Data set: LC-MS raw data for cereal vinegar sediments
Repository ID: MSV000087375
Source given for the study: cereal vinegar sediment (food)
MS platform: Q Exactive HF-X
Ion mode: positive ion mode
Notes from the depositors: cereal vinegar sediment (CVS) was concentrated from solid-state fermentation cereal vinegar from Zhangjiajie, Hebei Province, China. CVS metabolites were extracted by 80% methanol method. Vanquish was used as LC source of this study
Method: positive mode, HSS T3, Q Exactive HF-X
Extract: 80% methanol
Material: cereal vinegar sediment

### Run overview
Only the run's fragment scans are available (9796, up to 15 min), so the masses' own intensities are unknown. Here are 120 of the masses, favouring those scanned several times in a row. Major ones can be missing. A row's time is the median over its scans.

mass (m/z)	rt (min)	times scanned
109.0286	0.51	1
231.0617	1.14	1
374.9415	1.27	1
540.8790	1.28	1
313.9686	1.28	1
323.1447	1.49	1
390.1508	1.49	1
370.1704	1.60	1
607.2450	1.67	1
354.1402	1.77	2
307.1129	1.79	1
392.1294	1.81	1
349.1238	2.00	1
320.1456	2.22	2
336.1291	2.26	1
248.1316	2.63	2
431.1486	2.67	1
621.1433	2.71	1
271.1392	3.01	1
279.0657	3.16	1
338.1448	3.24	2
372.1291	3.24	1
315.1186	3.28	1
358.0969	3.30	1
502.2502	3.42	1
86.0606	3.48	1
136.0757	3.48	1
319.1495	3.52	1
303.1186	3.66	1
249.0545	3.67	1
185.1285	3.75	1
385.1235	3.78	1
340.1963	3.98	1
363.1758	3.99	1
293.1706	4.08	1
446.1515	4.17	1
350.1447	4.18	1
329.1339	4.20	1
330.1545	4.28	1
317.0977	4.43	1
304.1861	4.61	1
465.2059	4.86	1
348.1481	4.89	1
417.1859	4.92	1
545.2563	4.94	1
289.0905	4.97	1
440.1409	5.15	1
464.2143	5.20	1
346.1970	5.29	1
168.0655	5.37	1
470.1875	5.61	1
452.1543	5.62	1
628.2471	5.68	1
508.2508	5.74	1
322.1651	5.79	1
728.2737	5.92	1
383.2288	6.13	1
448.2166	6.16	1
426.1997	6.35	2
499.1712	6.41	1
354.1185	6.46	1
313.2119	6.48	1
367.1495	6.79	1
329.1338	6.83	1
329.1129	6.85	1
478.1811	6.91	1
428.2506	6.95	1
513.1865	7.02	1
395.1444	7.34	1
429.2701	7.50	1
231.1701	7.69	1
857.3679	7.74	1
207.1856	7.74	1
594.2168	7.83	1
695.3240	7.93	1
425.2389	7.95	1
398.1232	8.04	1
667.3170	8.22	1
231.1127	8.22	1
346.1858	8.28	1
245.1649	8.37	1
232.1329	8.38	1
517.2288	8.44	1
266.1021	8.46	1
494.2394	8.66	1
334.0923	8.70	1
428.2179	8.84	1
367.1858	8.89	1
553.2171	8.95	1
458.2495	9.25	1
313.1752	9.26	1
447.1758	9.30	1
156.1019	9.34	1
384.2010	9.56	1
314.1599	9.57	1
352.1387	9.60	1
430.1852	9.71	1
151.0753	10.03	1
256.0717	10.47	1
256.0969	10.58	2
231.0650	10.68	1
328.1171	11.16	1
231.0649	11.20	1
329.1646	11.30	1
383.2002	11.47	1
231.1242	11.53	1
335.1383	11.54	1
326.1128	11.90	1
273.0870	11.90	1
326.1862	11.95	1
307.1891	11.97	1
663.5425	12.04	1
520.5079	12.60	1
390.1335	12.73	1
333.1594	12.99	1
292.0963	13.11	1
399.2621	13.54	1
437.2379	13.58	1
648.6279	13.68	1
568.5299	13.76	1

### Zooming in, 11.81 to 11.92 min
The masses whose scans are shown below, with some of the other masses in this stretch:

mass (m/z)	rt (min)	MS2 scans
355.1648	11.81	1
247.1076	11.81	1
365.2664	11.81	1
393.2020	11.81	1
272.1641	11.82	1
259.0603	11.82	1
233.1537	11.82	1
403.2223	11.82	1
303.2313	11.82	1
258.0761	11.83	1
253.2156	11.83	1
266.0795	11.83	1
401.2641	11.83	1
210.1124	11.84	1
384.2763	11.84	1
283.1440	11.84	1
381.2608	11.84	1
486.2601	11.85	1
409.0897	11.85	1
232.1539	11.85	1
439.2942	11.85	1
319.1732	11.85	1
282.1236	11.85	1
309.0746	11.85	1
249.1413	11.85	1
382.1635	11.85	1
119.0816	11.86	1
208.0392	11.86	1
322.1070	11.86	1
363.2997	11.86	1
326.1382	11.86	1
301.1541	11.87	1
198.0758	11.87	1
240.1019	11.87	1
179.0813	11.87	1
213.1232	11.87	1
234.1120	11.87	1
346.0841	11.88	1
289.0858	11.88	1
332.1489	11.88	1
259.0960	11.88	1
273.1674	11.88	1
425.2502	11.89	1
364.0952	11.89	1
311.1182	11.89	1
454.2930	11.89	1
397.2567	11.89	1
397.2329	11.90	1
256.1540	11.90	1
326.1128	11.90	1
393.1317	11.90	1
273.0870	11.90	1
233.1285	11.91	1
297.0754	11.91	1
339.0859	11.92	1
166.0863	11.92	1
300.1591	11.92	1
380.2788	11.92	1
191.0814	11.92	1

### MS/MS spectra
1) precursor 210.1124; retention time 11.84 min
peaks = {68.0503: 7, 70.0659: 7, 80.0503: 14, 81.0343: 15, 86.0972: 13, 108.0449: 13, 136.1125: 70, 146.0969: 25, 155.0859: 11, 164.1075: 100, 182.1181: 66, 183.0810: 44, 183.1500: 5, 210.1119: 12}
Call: Ion formula C11H16NO3+; adduct and structure open.
Peak formulas, by exact mass:
68.0503 C4H6N+ loss of C7H10O3
70.0659 C4H8N+ loss of C7H8O3
80.0503 C5H6N+ loss of C6H10O3
81.0343 C5H5O+ loss of C6H11NO2
86.0972 C5H12N+ loss of C6H4O3
108.0449 C6H6NO+ loss of C5H10O2
136.1125 C9H14N+ loss of C2H2O3
146.0969 C10H12N+ loss of CH2O2 + H2O
164.1075 C10H14NO+ loss of CH2O2
182.1181 C10H16NO2+ loss of CO
210.1119 C11H16NO3+ precursor

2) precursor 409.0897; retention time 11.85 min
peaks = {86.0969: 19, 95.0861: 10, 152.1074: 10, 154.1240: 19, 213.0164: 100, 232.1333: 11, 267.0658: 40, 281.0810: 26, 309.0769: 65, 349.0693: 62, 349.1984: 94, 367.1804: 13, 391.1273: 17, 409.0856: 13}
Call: Losses from the precursor: C2H4O2 to 349.0693. By mass alone: 152.1074 C9H14NO+, 95.0861 C7H11+, 86.0969 C5H12N+. Often a marker: 86.0969 (leucine or isoleucine immonium); isomers are possible.

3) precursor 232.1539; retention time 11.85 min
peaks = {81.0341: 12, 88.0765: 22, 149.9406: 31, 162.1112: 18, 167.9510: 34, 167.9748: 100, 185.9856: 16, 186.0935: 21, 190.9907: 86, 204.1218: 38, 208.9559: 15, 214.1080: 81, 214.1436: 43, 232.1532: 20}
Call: Tentative composition C11H22NO4+.

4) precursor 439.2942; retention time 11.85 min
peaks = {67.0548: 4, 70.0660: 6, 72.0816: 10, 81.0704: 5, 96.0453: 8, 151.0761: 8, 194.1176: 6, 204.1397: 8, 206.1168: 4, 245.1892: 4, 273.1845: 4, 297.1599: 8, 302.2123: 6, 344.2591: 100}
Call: By mass alone: 96.0453 C5H6NO+, 81.0704 C6H9+, 72.0816 C4H10N+, 70.0660 C4H8N+.

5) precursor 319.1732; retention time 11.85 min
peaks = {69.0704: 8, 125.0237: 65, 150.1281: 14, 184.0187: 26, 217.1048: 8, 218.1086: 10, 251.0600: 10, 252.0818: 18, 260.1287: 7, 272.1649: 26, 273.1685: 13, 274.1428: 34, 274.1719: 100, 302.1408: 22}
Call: Ion formula C18H24NO4+; adduct and structure open. What was isolated is the M+1 isotope of that ion.

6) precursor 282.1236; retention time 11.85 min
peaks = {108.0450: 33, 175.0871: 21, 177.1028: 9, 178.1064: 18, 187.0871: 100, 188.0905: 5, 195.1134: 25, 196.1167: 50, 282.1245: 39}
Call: Tentative composition C16H16N3O2+.
Peak formulas, by exact mass:
108.0450 C6H6NO+ loss of C10H10N2O
175.0871 C10H11N2O+ loss of C6H5NO
177.1028 C10H13N2O+ loss of C6H3NO
187.0871 C11H11N2O+ loss of C5H5NO
282.1245 C16H16N3O2+ precursor

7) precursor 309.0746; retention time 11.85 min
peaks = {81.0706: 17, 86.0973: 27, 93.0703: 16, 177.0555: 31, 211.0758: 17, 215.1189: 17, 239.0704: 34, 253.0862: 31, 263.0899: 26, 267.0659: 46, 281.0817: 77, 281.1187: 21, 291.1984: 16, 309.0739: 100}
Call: Losses from the precursor: CO to 281.0817, C2H2O to 267.0659. By mass alone: 93.0703 C7H9+, 86.0973 C5H12N+, 81.0706 C6H9+. Often a marker: 86.0973 (leucine or isoleucine immonium); isomers are possible. Ranked ion formulas (unconfirmed): C10H17N2O7S+, score 0.18.

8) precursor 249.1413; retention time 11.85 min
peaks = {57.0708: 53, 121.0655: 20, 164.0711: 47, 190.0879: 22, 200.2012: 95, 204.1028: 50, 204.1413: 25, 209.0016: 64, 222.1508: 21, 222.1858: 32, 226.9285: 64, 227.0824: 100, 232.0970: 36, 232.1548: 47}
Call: Unknown.

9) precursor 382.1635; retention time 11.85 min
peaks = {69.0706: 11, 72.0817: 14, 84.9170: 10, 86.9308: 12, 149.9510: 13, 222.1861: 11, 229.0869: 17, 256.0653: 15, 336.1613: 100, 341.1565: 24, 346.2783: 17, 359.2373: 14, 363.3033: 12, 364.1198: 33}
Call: By mass alone: 72.0817 C4H10N+, 69.0706 C5H9+.

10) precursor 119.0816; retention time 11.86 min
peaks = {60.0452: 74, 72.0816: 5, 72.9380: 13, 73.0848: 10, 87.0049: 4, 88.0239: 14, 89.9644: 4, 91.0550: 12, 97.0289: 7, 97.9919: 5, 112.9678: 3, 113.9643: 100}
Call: Tentative composition C4H11N2O2+. This ion alone may not settle the call. Some main peaks are unassigned, so the spectrum may be mixed.

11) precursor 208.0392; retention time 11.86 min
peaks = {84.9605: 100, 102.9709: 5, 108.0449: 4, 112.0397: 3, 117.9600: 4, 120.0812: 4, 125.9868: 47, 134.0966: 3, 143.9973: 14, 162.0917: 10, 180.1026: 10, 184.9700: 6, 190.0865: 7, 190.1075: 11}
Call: Reads as inorganic or metal-containing ion.

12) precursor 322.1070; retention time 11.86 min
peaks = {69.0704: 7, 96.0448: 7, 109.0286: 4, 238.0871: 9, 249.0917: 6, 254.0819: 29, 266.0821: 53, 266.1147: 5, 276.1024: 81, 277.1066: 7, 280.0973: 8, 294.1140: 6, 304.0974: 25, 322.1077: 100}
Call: Ion formula C19H16NO4+; adduct and structure open.
Peak formulas, by exact mass:
69.0704 C5H9+
96.0448 C5H6NO+
109.0286 C6H5O2+
238.0871 C15H12NO2+ loss of C4H4O2
249.0917 C17H13O2+ loss of C2H3NO2
254.0819 C15H12NO3+ loss of C4H4O
266.0821 C16H12NO3+ loss of C3H4O
276.1024 C18H14NO2+ loss of CH2O2
280.0973 C17H14NO3+ loss of C2H2O
294.1140 C18H16NO3+ loss of CO
304.0974 C19H14NO3+ loss of H2O
322.1077 C19H16NO4+ precursor

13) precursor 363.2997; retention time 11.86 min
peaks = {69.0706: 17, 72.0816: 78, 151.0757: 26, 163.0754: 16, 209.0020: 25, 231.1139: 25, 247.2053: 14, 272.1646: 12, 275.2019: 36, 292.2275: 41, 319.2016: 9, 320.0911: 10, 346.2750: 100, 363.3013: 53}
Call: Ion C22H39N2O2+, likely [M+H]+ of C22H38N2O2; structure open.
Peak formulas, by exact mass:
69.0706 C5H9+
72.0816 C4H10N+
151.0757 C9H11O2+
163.0754 C10H11O2+
275.2019 C18H27O2+ loss of C4H12N2
292.2275 C18H30NO2+ loss of C4H9N
346.2750 C22H36NO2+ loss of NH3
363.3013 C22H39N2O2+ precursor

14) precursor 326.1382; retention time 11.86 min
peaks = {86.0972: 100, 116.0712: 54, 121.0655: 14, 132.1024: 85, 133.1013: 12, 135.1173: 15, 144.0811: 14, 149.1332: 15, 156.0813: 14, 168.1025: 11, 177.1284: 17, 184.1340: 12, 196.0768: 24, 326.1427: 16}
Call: Tentative composition C19H20NO4+.
Peak formulas, by exact mass:
86.0972 C5H12N+
116.0712 C5H10NO2+
121.0655 C8H9O+
133.1013 C10H13+ loss of C9H7NO4
135.1173 C10H15+ loss of C9H5NO4
144.0811 C10H10N+ loss of C9H10O4
156.0813 C11H10N+ loss of C8H10O4
168.1025 C9H14NO2+ loss of C10H6O2
196.0768 C13H10NO+ loss of C6H10O3
326.1427 C19H20NO4+ precursor

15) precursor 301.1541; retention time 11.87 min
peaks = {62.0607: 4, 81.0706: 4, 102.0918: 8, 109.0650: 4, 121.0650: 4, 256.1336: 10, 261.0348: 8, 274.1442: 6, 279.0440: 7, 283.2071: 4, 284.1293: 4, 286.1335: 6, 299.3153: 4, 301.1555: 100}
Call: Tentative composition C17H21N2O3+.
Peak formulas, by exact mass:
62.0607 C2H8NO+
81.0706 C6H9+
102.0918 C5H12NO+ loss of C12H9NO2
109.0650 C7H9O+ loss of C10H12N2O2
121.0650 C8H9O+ loss of C9H12N2O2
256.1336 C16H18NO2+ loss of CH3NO
274.1442 C16H20NO3+ loss of HCN
284.1293 C17H18NO3+ loss of NH3
286.1335 C16H18N2O3+•
301.1555 C17H21N2O3+ precursor

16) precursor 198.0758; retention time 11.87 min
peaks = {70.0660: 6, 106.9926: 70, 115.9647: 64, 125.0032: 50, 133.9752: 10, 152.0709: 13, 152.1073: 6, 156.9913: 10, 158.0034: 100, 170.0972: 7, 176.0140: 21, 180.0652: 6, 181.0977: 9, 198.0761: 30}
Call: Tentative composition C9H12NO4+. A better scan would help confirm this. Some main peaks are unassigned, so the spectrum may be mixed.

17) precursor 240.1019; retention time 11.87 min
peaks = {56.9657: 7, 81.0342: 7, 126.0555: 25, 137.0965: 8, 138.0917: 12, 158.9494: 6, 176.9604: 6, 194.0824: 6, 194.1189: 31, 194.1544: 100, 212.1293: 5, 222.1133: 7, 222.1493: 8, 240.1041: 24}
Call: Tentative composition C15H14NO2+. This ion alone may not settle the call.

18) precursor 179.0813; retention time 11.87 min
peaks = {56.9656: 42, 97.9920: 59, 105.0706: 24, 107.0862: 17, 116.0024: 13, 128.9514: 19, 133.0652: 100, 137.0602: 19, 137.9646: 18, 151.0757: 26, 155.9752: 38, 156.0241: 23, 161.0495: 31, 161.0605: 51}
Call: By mass alone: 107.0862 C8H11+, 105.0706 C8H9+.

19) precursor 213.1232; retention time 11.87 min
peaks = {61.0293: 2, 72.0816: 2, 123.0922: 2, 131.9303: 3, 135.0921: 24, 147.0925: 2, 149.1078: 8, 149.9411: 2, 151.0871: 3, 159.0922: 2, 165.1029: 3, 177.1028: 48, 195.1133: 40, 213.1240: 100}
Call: Ion C10H17N2O3+, likely [M+H]+ of C10H16N2O3; structure open.
Peak formulas, by exact mass:
135.0921 C8H11N2+ loss of C2H6O3
149.1078 C9H13N2+ loss of CH2O2 + H2O
151.0871 C8H11N2O+ loss of C2H6O2
165.1029 C9H13N2O+ loss of CH4O2
177.1028 C10H13N2O+ loss of 2 H2O
195.1133 C10H15N2O2+ loss of H2O
213.1240 C10H17N2O3+ precursor
Candidates for C10H16N2O3 [M+H]+, with the chance of each:
Cc1cnc(C)c(CC(O)C(O)CO)n1 (in silico) 8%
4-(5,6-dimethylpyrazin-2-yl)butane-1,2,3-triol, Cc1ncc(CC(O)C(O)CO)nc1C 7%
Cc1cnc(CC(O)C(O)CO)c(C)n1 (in silico) 4%
not listed 81%

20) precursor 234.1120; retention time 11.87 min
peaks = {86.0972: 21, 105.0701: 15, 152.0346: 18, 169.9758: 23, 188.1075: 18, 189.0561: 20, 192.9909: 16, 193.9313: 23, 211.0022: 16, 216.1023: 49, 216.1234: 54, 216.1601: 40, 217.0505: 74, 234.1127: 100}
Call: Tentative composition C13H16NO3+.

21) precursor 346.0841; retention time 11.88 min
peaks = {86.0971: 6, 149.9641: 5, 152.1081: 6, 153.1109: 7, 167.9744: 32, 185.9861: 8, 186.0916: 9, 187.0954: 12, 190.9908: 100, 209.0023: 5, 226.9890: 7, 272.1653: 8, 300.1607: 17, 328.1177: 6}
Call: By mass alone: 86.0971 C5H12N+.

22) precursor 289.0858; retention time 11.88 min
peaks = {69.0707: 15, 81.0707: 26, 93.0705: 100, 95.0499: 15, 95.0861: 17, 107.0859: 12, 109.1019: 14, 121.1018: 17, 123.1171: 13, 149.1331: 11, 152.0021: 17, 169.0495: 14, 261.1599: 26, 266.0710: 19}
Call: By mass alone: 121.1018 C9H13+, 109.1019 C8H13+, 107.0859 C8H11+, 95.0861 C7H11+, 95.0499 C6H7O+, 93.0705 C7H9+, 81.0707 C6H9+, 69.0707 C5H9+. Ranked ion formulas (unconfirmed): C19H13O3+, score 0.57.

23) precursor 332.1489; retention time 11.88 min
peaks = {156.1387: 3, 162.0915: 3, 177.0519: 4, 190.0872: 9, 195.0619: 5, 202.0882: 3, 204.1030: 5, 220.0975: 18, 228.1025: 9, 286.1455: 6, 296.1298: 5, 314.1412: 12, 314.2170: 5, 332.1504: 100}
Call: Ion C18H22NO5+, likely [M+H]+ of C18H21NO5; structure open.
Peak formulas, by exact mass:
162.0915 C10H12NO+ loss of C8H10O4
190.0872 C11H12NO2+ loss of C7H10O3
202.0882 C12H12NO2+ loss of C6H10O3
204.1030 C12H14NO2+ loss of C6H8O3
220.0975 C12H14NO3+ loss of C6H8O2
228.1025 C14H14NO2+ loss of C4H8O3
286.1455 C17H20NO3+ loss of CH2O2
296.1298 C18H18NO3+ loss of 2 H2O
314.1412 C18H20NO4+ loss of H2O
332.1504 C18H22NO5+ precursor

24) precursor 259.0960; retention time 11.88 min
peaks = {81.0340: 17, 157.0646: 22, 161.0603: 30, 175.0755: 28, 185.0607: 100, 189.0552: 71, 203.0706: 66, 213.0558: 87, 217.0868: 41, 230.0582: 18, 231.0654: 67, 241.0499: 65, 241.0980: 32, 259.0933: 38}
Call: Level 4: C15H15O4+.
Peak formulas, by exact mass:
81.0340 C5H5O+ loss of C10H10O3
157.0646 C11H9O+ loss of C4H6O3
161.0603 C10H9O2+ loss of C5H6O2
175.0755 C11H11O2+ loss of C4H4O2
185.0607 C12H9O2+ loss of C3H6O2
189.0552 C11H9O3+ loss of C4H6O
203.0706 C12H11O3+ loss of C3H4O
213.0558 C13H9O3+ loss of C2H6O
217.0868 C13H13O3+ loss of C2H2O
230.0582 C13H10O4+•
231.0654 C13H11O4+ loss of C2H4

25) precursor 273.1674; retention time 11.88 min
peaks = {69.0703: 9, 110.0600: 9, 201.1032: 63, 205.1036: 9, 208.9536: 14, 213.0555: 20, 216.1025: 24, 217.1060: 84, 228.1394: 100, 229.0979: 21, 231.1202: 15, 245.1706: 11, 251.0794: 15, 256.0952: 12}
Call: Losses from the precursor: C4H8 to 217.1060. By mass alone: 69.0703 C5H9+.

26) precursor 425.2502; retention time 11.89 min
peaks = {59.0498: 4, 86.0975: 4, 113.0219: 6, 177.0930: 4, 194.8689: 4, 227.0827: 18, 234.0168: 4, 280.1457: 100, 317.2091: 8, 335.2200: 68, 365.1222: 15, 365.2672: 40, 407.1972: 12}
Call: No confident match or formula.

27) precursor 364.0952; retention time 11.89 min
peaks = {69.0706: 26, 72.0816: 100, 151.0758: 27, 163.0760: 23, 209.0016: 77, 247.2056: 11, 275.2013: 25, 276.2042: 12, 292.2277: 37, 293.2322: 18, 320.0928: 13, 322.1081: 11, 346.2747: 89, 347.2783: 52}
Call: By mass alone: 72.0816 C4H10N+, 69.0706 C5H9+.

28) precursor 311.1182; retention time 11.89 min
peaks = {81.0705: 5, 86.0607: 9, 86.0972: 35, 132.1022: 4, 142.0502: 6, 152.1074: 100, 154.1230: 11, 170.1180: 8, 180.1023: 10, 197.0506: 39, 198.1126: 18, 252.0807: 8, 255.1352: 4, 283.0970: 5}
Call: By mass alone: 154.1230 C9H16NO+, 152.1074 C9H14NO+, 142.0502 C6H8NO3+, 86.0972 C5H12N+, 86.0607 C4H8NO+, 81.0705 C6H9+. Often a marker: 86.0972 (leucine or isoleucine immonium); isomers are possible.

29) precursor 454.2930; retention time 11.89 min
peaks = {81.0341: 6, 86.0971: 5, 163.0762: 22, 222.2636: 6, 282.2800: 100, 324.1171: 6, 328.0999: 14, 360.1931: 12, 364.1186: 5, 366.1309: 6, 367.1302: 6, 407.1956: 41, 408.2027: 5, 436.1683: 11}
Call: Tentative composition C21H45NO7P+. Class: Glycerophospholipids.
Peak formulas, by exact mass:
81.0341 C5H5O+
86.0971 C5H12N+
163.0762 C10H11O2+
282.2800 C18H36NO+ loss of C3H9O6P
Candidates for C21H44NO7P [M+H]+, with the chance of each:
GPNAE 16:0, CCCCCCCCCCCCCCCC(=O)NCCOP(=O)(O)OCC(O)CO 43%
not listed 57%

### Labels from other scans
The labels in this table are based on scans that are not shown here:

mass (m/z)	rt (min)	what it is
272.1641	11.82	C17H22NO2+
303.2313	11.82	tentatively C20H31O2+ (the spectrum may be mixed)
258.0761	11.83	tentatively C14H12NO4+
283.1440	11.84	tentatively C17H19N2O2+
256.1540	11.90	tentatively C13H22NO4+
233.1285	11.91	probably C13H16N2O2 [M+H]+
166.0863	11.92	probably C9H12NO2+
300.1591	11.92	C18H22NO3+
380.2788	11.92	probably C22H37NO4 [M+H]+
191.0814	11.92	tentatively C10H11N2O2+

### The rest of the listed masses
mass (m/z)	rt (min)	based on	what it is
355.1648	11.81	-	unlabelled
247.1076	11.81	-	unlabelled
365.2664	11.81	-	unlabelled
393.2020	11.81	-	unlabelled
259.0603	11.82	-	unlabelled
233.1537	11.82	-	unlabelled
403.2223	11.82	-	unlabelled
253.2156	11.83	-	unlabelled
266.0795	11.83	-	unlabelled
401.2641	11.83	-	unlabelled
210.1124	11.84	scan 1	C11H16NO3+
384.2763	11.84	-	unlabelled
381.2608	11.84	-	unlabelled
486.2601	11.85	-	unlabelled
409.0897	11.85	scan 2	unlabelled
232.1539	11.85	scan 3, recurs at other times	tentatively C11H22NO4+ (perhaps background, or a peak's tail)
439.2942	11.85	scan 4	unlabelled
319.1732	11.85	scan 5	perhaps an isotope peak of C18H24NO4+
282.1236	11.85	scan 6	tentatively C16H16N3O2+
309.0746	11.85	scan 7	unlabelled
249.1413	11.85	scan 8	unlabelled
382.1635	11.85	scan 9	unlabelled
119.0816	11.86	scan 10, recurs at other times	tentatively C4H11N2O2+ (the spectrum may be mixed) (perhaps background, or a peak's tail)
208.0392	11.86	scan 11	probably an inorganic or metal-containing ion
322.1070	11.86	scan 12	C19H16NO4+
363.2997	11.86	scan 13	probably C22H38N2O2 [M+H]+
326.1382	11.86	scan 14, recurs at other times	tentatively C19H20NO4+ (perhaps background, or a peak's tail)
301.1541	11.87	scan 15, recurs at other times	tentatively C17H21N2O3+ (perhaps background, or a peak's tail)
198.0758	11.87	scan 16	tentatively C9H12NO4+ (the spectrum may be mixed)
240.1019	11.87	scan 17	tentatively C15H14NO2+
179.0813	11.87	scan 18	unlabelled
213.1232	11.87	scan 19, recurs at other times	probably C10H16N2O3 [M+H]+ (perhaps background, or a peak's tail)
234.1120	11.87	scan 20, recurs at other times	tentatively C13H16NO3+ (perhaps background, or a peak's tail)
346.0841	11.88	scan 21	unlabelled
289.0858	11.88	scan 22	unlabelled
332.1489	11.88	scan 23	probably C18H21NO5 [M+H]+
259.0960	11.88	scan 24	C15H15O4+
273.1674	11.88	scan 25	unlabelled
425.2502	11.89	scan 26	unlabelled
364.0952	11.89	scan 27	unlabelled
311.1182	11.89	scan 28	unlabelled
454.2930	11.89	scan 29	tentatively C21H45NO7P+
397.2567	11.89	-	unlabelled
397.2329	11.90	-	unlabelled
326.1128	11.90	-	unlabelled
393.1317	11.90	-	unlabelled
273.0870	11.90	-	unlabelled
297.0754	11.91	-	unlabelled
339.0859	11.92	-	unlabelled